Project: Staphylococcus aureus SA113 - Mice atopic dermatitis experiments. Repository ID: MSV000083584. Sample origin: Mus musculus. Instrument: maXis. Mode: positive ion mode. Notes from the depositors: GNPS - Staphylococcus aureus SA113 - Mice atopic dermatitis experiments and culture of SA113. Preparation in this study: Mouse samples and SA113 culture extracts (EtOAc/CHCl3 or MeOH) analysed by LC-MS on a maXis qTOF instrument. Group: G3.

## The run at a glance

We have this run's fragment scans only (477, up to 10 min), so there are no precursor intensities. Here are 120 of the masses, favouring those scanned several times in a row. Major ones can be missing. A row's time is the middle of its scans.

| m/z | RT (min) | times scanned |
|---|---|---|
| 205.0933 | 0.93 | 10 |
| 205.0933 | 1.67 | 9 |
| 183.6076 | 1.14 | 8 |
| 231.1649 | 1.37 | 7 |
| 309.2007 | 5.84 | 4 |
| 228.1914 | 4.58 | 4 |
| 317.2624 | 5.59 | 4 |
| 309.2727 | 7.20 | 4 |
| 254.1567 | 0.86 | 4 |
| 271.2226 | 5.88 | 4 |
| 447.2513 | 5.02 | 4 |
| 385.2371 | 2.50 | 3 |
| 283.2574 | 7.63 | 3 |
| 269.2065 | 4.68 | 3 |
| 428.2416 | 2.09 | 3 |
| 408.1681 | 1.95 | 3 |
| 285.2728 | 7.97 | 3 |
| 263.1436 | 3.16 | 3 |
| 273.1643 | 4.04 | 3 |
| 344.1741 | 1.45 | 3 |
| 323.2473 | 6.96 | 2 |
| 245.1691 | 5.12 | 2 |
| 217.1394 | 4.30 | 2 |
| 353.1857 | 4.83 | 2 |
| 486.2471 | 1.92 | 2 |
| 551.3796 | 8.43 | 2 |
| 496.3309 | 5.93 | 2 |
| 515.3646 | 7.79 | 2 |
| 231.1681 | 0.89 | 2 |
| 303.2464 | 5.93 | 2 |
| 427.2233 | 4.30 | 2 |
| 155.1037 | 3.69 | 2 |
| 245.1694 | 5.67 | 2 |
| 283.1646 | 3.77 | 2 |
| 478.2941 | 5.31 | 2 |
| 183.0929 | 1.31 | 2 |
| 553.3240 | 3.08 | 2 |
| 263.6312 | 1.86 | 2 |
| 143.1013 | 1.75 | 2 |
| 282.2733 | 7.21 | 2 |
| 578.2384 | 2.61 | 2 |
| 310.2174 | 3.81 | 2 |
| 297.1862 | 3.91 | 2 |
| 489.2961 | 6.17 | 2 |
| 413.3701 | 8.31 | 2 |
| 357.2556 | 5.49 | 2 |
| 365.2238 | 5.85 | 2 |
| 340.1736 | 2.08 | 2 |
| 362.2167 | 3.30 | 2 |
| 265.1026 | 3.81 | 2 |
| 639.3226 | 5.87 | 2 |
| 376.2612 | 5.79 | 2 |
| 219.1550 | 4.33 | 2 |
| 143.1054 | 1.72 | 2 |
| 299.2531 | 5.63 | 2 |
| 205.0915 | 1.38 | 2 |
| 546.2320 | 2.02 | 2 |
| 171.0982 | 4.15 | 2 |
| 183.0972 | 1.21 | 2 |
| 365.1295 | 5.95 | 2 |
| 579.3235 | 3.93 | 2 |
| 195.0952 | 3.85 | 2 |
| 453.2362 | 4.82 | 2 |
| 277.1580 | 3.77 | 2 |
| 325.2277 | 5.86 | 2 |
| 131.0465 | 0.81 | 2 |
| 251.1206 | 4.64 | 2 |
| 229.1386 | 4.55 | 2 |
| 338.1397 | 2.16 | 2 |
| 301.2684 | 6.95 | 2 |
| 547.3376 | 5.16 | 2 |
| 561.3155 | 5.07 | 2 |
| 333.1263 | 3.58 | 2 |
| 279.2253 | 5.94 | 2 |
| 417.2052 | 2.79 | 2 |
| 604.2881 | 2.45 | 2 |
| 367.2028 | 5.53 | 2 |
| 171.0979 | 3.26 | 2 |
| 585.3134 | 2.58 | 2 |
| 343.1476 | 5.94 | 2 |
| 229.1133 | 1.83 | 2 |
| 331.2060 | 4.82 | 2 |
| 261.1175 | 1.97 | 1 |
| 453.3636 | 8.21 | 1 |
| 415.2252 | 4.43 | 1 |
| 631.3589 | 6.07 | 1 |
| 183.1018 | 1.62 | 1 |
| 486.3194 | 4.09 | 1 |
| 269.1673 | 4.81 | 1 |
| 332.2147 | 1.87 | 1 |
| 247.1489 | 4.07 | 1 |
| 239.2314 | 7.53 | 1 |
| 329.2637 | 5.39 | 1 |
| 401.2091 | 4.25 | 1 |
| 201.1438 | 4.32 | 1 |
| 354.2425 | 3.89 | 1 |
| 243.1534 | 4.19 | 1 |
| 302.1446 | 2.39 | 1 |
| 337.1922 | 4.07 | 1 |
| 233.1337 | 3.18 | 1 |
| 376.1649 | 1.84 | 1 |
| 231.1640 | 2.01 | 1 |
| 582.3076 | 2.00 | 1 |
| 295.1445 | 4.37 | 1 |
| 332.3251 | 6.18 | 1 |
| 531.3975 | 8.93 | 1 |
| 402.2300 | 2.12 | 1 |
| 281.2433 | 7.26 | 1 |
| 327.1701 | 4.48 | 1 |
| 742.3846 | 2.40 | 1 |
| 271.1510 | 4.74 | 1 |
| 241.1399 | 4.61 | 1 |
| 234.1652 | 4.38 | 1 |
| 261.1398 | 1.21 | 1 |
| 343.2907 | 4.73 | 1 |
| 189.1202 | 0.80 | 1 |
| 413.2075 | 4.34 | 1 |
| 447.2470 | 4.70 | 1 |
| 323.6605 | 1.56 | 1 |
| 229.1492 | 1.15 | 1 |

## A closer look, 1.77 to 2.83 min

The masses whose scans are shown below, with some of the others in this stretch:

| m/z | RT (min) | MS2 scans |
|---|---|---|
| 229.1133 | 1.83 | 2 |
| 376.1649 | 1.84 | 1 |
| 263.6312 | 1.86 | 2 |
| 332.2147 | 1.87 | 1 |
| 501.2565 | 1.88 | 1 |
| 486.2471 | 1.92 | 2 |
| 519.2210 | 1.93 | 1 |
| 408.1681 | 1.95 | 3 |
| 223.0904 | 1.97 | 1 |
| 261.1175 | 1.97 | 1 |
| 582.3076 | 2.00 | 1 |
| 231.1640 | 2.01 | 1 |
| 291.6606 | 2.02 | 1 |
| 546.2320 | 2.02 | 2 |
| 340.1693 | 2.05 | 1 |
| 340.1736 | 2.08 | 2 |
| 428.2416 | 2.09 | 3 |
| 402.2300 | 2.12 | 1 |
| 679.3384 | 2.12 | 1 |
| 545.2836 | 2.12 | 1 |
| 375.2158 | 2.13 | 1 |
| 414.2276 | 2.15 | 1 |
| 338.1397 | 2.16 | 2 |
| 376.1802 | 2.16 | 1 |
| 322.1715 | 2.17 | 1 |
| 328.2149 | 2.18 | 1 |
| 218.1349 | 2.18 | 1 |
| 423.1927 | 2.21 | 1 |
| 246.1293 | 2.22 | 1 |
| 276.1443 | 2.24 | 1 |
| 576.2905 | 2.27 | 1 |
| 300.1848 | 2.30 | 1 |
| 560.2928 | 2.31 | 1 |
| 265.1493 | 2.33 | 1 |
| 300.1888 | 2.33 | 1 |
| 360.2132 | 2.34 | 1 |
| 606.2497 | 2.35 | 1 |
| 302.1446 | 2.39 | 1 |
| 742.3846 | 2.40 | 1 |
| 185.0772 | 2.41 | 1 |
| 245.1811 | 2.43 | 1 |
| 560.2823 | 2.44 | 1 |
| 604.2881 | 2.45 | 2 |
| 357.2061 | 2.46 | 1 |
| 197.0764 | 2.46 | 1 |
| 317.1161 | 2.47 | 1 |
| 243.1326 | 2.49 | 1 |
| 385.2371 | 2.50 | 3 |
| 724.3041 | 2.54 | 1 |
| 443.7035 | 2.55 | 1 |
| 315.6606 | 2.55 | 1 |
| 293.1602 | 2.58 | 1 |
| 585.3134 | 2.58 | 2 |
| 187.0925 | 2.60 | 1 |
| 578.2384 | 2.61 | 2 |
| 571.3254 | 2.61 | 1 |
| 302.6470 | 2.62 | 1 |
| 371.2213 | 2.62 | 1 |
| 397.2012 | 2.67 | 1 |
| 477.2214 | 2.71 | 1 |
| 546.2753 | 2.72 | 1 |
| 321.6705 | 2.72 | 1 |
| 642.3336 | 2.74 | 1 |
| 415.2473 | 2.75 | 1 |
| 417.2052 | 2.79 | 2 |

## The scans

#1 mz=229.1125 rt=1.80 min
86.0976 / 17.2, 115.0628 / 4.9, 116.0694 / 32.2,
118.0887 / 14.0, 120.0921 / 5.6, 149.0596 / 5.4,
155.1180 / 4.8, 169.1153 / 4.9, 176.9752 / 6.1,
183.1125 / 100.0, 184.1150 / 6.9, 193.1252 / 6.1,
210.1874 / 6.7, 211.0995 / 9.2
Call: Fragments with one fitting formula: 116.0694 C5H10NO2+, 86.0976 C5H12N+.

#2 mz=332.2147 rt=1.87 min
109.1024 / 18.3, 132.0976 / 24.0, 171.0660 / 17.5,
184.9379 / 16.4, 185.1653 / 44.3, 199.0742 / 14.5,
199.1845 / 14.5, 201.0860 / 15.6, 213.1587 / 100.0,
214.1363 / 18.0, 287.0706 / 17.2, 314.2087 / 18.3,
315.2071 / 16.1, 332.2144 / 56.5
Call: Losses from the precursor: H2O to 314.2087. Fragments with one fitting formula: 109.1024 C8H13+.

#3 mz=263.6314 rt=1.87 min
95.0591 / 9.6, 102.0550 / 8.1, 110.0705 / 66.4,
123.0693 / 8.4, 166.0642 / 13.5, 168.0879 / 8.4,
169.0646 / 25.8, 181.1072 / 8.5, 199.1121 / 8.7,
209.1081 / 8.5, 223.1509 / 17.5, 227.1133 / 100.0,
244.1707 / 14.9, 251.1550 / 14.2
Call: Unknown.

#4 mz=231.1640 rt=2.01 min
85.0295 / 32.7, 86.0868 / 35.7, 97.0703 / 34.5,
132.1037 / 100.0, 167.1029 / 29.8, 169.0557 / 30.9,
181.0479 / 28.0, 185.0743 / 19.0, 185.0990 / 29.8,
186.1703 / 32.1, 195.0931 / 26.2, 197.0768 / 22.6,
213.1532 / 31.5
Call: Not annotated.

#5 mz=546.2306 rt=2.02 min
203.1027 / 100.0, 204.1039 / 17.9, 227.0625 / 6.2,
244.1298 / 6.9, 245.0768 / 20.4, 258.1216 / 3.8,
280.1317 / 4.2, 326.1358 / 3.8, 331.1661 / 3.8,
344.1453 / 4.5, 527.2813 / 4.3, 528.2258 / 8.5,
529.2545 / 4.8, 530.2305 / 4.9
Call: Ion formula probably C22H36N5O11+. This scan alone may not settle the call.
Structure candidates for C22H35N5O11 [M+H]+, most likely first: CC(C)C(NC(=O)C(N)CC(=O)O)C(=O)N1CCCC1C(=O)NC(CO)C(=O)NC(CCC(=O)O)C(=O)O (in silico) 0.10 | other 0.90

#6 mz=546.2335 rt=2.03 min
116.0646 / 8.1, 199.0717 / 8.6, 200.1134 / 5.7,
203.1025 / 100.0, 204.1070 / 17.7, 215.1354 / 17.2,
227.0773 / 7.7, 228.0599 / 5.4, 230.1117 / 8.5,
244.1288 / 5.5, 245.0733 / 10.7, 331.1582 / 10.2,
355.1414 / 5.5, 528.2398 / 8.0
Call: Ion formula probably C22H36N5O11+. This scan alone may not settle the call.
Structure candidates for C22H35N5O11 [M+H]+, most likely first: CC(C)C(NC(=O)C(N)CC(=O)O)C(=O)N1CCCC1C(=O)NC(CO)C(=O)NC(CCC(=O)O)C(=O)O (in silico) 0.14 | other 0.86

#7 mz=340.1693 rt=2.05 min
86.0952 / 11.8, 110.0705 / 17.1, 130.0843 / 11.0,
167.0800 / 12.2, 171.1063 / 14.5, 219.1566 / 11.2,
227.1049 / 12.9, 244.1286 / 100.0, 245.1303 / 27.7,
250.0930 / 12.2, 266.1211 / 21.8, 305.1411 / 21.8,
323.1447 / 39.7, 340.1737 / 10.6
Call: Losses from the precursor: NH3 to 323.1447. Fragments with one fitting formula: 86.0952 C5H12N+.

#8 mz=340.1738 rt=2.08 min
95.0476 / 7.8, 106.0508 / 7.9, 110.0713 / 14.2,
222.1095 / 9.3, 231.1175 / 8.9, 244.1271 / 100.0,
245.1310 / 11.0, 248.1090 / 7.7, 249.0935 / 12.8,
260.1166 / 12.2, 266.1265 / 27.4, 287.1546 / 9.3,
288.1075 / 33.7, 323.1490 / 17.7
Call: Losses from the precursor: NH3 to 323.1490. Ion formula probably C18H22N5O2+. Much of the strong signal is not assigned to this ion.

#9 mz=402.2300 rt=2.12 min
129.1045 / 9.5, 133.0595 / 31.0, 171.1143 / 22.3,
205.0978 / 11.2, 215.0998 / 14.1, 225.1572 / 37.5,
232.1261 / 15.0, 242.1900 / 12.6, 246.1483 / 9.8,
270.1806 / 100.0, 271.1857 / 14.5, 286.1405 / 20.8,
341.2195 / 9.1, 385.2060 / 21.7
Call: Losses from the precursor: NH3 to 385.2060. Ion formula probably C17H32N5O6+. This spectrum alone may not be enough to confirm it.

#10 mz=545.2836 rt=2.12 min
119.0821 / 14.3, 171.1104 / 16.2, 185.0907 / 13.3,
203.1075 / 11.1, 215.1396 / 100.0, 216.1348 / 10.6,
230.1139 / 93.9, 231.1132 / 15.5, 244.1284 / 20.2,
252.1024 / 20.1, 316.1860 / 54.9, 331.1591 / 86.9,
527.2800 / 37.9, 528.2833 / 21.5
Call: Losses from the precursor: H2O to 527.2800. Ion C23H41N6O9+, likely [M+H]+ of C23H40N6O9; structure open. This scan alone may not settle the call.

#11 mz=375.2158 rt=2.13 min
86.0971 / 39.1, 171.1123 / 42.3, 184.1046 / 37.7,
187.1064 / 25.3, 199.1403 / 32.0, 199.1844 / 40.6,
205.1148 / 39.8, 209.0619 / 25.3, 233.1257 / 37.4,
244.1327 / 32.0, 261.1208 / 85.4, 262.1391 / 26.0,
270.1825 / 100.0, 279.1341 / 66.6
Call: Losses from the precursor: C6H8O6 to 199.1844. Fragments with one fitting formula: 86.0971 C5H12N+.

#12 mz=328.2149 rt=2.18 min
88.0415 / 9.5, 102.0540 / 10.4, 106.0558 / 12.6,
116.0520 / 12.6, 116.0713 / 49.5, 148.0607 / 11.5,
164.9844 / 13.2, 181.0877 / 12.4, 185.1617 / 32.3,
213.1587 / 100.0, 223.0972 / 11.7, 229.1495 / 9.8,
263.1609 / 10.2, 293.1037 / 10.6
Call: Fragments with one fitting formula: 116.0713 C5H10NO2+, 102.0540 C4H8NO2+.

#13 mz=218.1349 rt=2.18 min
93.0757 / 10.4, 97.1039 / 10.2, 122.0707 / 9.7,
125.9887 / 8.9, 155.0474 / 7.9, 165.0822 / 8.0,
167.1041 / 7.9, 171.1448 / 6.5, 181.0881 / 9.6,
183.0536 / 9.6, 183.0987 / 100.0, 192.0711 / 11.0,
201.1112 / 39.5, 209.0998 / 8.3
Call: Losses from the precursor: NH3 to 201.1112, H2O + NH3 to 183.0987. Ion formula probably C10H20NO4+. This scan alone may not settle the call.

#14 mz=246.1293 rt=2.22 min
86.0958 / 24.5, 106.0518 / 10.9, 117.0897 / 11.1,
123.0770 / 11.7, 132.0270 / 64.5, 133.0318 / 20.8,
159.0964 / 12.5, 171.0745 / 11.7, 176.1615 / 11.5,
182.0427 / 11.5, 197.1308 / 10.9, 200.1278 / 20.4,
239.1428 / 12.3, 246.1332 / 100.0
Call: Losses from the precursor: CH2O2 to 200.1278, C5H7NO3 to 117.0897. Fragments with one fitting formula: 86.0958 C5H12N+.

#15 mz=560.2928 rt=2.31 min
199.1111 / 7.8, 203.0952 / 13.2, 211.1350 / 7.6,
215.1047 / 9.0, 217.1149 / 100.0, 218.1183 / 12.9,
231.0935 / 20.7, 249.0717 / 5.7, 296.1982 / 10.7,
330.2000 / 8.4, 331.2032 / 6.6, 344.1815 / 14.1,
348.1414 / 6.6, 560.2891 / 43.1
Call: Ion formula probably C24H42N5O10+. This scan alone may not settle the call.

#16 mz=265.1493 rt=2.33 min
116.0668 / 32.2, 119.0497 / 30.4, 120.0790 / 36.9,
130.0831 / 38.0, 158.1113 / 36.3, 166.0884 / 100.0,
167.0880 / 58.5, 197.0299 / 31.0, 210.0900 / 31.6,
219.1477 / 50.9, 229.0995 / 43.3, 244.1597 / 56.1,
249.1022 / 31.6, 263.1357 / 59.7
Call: Losses from the precursor: CH2O2 to 219.1477.

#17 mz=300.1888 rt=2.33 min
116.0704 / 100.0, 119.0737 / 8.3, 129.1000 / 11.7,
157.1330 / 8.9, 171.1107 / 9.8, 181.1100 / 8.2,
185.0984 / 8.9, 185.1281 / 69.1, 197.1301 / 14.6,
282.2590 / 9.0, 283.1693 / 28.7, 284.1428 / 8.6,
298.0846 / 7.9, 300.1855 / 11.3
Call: Ion formula probably C14H26N3O4+. Likely class: Carboxylic acids and derivatives.
Structure candidates for C14H25N3O4 [M+H]+, most likely first: Leu-Ala-Pro, CC(C)CC(N)C(=O)NC(C)C(=O)N1CCCC1C(=O)O 0.14 | Ala-Leu-Pro, CC(C)CC(NC(=O)C(C)N)C(=O)N1CCCC1C(=O)O 0.09 | Ala-Ile-Pro, CCC(C)C(NC(=O)C(C)N)C(=O)N1CCCC1C(=O)O 0.07 | other 0.70

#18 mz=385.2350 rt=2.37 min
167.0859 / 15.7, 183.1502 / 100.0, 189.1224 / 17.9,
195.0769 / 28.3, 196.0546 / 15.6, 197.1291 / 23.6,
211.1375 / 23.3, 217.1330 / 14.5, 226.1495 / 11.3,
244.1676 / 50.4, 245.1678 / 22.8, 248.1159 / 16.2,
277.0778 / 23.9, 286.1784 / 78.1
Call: No confident match or formula.

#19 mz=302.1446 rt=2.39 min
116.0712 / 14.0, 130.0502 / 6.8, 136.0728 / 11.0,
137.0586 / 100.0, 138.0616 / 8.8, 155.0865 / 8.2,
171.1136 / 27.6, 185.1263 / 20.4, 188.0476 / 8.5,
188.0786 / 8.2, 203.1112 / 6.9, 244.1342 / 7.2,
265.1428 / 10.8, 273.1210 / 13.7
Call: Fragments with one fitting formula: 155.0865 C12H11+, 116.0712 C5H10NO2+.

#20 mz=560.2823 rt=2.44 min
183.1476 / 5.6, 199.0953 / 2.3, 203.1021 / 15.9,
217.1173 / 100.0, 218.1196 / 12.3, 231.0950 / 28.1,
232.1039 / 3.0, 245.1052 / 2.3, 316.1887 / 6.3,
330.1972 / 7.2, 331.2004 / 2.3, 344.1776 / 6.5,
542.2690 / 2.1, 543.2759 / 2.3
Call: Ion C24H42N5O10+, likely [M+H]+ of C24H41N5O10; structure open.
Structure candidates for C24H41N5O10 [M+H]+, most likely first: CCC(C)C(NC(=O)C(CCC(=O)O)NC(=O)C(N)C(C)O)C(=O)N1CCCC1C(=O)NC(C(=O)O)C(C)O (in silico) 0.10 | CC(C)CC(NC(=O)C(CCC(=O)O)NC(=O)C(N)C(C)O)C(=O)N1CCCC1C(=O)NC(C(=O)O)C(C)O (in silico) 0.05 | other 0.85

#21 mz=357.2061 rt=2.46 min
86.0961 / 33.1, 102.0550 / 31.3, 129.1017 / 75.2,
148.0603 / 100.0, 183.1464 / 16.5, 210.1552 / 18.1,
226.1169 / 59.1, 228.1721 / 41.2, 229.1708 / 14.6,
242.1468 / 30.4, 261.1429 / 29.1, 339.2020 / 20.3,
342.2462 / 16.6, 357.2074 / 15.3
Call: Fragments with one fitting formula: 102.0550 C4H8NO2+, 86.0961 C5H12N+.

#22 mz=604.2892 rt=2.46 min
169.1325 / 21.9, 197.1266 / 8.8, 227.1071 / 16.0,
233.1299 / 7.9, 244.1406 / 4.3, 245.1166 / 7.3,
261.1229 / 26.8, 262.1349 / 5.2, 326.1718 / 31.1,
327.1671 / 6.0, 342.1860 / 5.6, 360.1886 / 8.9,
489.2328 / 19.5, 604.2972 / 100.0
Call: Ion C29H42N5O9+, likely [M+H]+ of C29H41N5O9; structure open. This scan alone may not settle the call.
Structure candidates for C29H41N5O9 [M+H]+, most likely first: beta-casochemotide-1, CC(C)C(NC(=O)C1CCCN1C(=O)C(N)Cc1ccc(O)cc1)C(=O)NC(CCC(=O)O)C(=O)N1CCCC1C(=O)O 0.45 | other 0.55

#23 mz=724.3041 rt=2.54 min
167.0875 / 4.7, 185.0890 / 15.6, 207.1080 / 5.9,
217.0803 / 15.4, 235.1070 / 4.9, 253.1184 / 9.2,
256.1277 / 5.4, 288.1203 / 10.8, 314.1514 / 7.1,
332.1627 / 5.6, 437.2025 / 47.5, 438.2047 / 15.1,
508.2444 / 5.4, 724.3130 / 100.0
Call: Ion C31H46N7O13+, likely [M+H]+ of C31H45N7O13; structure open.
Structure candidates for C31H45N7O13 [M+H]+, most likely first: CC(NC(=O)C(CCC(=O)O)NC(=O)C(N)CO)C(=O)N1CCCC1C(=O)NC(CO)C(=O)NC(Cc1ccccc1)C(=O)NC(CO)C(=O)O (in silico) 0.16 | CC(NC(=O)C(CO)NC(=O)C(N)CCC(=O)O)C(=O)N1CCCC1C(=O)NC(CO)C(=O)NC(Cc1ccccc1)C(=O)NC(CO)C(=O)O (in silico) 0.04 | other 0.80

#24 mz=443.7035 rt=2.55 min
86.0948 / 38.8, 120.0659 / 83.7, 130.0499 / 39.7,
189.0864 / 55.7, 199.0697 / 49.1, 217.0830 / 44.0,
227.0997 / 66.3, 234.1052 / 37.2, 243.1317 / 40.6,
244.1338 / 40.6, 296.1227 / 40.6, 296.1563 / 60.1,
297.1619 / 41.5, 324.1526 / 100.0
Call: Fragments with one fitting formula: 120.0659 C4H10NO3+.

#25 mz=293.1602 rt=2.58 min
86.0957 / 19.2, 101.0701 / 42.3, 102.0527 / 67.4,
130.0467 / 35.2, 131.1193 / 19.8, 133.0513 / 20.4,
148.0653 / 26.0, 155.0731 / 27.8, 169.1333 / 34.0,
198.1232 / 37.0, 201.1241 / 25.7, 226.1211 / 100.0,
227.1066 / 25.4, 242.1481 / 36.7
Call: Fragments with one fitting formula: 101.0701 C4H9N2O+, 86.0957 C5H12N+.

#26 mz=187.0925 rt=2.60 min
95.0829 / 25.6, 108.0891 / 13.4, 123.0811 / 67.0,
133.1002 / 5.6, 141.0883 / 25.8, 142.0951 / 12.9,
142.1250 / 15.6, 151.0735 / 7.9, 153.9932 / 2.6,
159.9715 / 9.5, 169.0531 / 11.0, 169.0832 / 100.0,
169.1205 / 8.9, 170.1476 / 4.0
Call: Losses from the precursor: H2O to 169.0832, CH2O2 to 141.0883.

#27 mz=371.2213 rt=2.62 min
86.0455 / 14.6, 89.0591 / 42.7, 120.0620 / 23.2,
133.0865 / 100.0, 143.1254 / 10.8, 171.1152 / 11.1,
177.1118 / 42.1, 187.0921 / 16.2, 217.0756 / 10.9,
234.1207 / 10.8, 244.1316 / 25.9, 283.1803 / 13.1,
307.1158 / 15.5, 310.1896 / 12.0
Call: Ion formula probably C16H35O9+. This scan alone may not settle the call.

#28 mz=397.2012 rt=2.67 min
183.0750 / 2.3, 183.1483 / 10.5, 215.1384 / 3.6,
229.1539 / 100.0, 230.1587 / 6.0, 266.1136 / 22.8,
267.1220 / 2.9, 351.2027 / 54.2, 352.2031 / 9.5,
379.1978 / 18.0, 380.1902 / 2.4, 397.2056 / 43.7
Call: Assigned ions: 351.2027 C17H27N4O4+, 229.1539 C11H21N2O3+. Ion C18H29N4O6+, likely [M+H]+ of C18H28N4O6; structure open. Likely class: Polypeptides.
Structure candidates for C18H28N4O6 [M+H]+, most likely first: CCC(C)C(NC(=O)C1CCCN1C(=O)CNC(=O)C1CCC(=O)N1)C(=O)O (in silico) 0.18 | CC(C)CC(NC(=O)C1CCCN1C(=O)CNC(=O)C1CCC(=O)N1)C(=O)O (in silico) 0.05 | other 0.77

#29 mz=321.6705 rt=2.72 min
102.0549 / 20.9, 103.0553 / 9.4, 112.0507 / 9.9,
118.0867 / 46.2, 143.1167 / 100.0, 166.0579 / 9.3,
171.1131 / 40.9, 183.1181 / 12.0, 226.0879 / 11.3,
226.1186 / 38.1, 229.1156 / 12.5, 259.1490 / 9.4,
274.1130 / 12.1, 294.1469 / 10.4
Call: Fragments with one fitting formula: 118.0867 C5H12NO2+, 102.0549 C4H8NO2+.

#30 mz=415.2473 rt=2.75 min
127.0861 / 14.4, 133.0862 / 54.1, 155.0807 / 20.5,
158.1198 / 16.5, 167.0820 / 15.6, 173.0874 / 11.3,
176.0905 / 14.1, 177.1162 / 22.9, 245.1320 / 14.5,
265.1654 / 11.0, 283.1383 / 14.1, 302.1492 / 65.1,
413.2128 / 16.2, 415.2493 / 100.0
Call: Not annotated.

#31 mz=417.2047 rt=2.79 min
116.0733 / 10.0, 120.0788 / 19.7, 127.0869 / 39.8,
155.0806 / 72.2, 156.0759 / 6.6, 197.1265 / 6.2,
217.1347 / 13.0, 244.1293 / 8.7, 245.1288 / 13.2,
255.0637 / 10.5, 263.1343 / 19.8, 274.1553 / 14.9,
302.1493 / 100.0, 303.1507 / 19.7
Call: Fragments: 302.1493 C16H20N3O3+, 155.0806 C7H11N2O2+. Ion C21H29N4O5+, likely [M+H]+ of C21H28N4O5; structure open.
Structure candidates for C21H28N4O5 [M+H]+, most likely first: NCC(=O)N1CCCC1C(=O)NC(Cc1ccccc1)C(=O)N1CCCC1C(=O)O (in silico) 0.16 | other 0.84

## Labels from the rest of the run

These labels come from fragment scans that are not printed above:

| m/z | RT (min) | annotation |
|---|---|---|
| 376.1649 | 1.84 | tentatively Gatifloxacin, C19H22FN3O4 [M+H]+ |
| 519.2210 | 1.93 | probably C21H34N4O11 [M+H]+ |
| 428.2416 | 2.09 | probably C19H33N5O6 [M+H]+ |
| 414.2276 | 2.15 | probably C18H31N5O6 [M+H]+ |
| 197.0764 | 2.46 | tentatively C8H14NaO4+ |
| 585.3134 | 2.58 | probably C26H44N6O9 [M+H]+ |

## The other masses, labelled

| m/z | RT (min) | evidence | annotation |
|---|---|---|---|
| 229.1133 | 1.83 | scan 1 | unknown |
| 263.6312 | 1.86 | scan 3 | unknown |
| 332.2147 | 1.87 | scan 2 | unknown |
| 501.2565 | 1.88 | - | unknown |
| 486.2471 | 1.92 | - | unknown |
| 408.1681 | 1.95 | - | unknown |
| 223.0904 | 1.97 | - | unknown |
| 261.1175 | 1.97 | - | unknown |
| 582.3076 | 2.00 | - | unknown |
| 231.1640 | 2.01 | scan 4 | unknown |
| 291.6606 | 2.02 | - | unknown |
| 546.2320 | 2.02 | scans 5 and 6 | tentatively C22H36N5O11+ |
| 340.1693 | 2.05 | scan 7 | unknown |
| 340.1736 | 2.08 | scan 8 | tentatively C18H22N5O2+ (the spectrum may be mixed) |
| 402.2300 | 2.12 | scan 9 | tentatively C17H32N5O6+ |
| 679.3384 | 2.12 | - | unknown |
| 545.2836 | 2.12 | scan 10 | probably C23H40N6O9 [M+H]+ |
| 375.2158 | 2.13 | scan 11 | unknown |
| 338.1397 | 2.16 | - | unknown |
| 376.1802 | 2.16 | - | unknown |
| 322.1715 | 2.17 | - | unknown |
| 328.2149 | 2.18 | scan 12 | unknown |
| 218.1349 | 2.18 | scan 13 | tentatively C10H20NO4+ |
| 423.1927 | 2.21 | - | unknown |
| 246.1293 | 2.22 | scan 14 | unknown |
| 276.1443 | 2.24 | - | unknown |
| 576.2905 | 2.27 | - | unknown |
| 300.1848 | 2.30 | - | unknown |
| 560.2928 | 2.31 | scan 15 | tentatively C24H42N5O10+ |
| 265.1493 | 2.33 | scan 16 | unknown |
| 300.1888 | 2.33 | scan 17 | tentatively C14H26N3O4+ |
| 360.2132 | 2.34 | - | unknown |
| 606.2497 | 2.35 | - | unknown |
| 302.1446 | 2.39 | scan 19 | unknown |
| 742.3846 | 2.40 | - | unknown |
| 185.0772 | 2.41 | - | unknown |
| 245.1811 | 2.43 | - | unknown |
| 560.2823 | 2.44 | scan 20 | probably C24H41N5O10 [M+H]+ |
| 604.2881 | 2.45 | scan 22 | probably C29H41N5O9 [M+H]+ |
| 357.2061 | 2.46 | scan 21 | unknown |
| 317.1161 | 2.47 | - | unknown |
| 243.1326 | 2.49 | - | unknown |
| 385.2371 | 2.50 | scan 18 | unknown |
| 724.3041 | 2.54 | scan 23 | probably C31H45N7O13 [M+H]+ |
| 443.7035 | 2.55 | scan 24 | unknown |
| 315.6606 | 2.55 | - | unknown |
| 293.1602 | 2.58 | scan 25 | unknown |
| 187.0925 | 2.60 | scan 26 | unknown |
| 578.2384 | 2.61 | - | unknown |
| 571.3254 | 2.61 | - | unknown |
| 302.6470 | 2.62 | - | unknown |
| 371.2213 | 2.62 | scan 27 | tentatively C16H35O9+ |
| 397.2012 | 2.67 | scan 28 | probably C18H28N4O6 [M+H]+ |
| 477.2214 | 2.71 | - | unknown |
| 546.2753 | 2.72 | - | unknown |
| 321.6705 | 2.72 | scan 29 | unknown |
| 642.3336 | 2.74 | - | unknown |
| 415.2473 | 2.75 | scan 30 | unknown |
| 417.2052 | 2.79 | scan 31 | probably C21H28N4O5 [M+H]+ |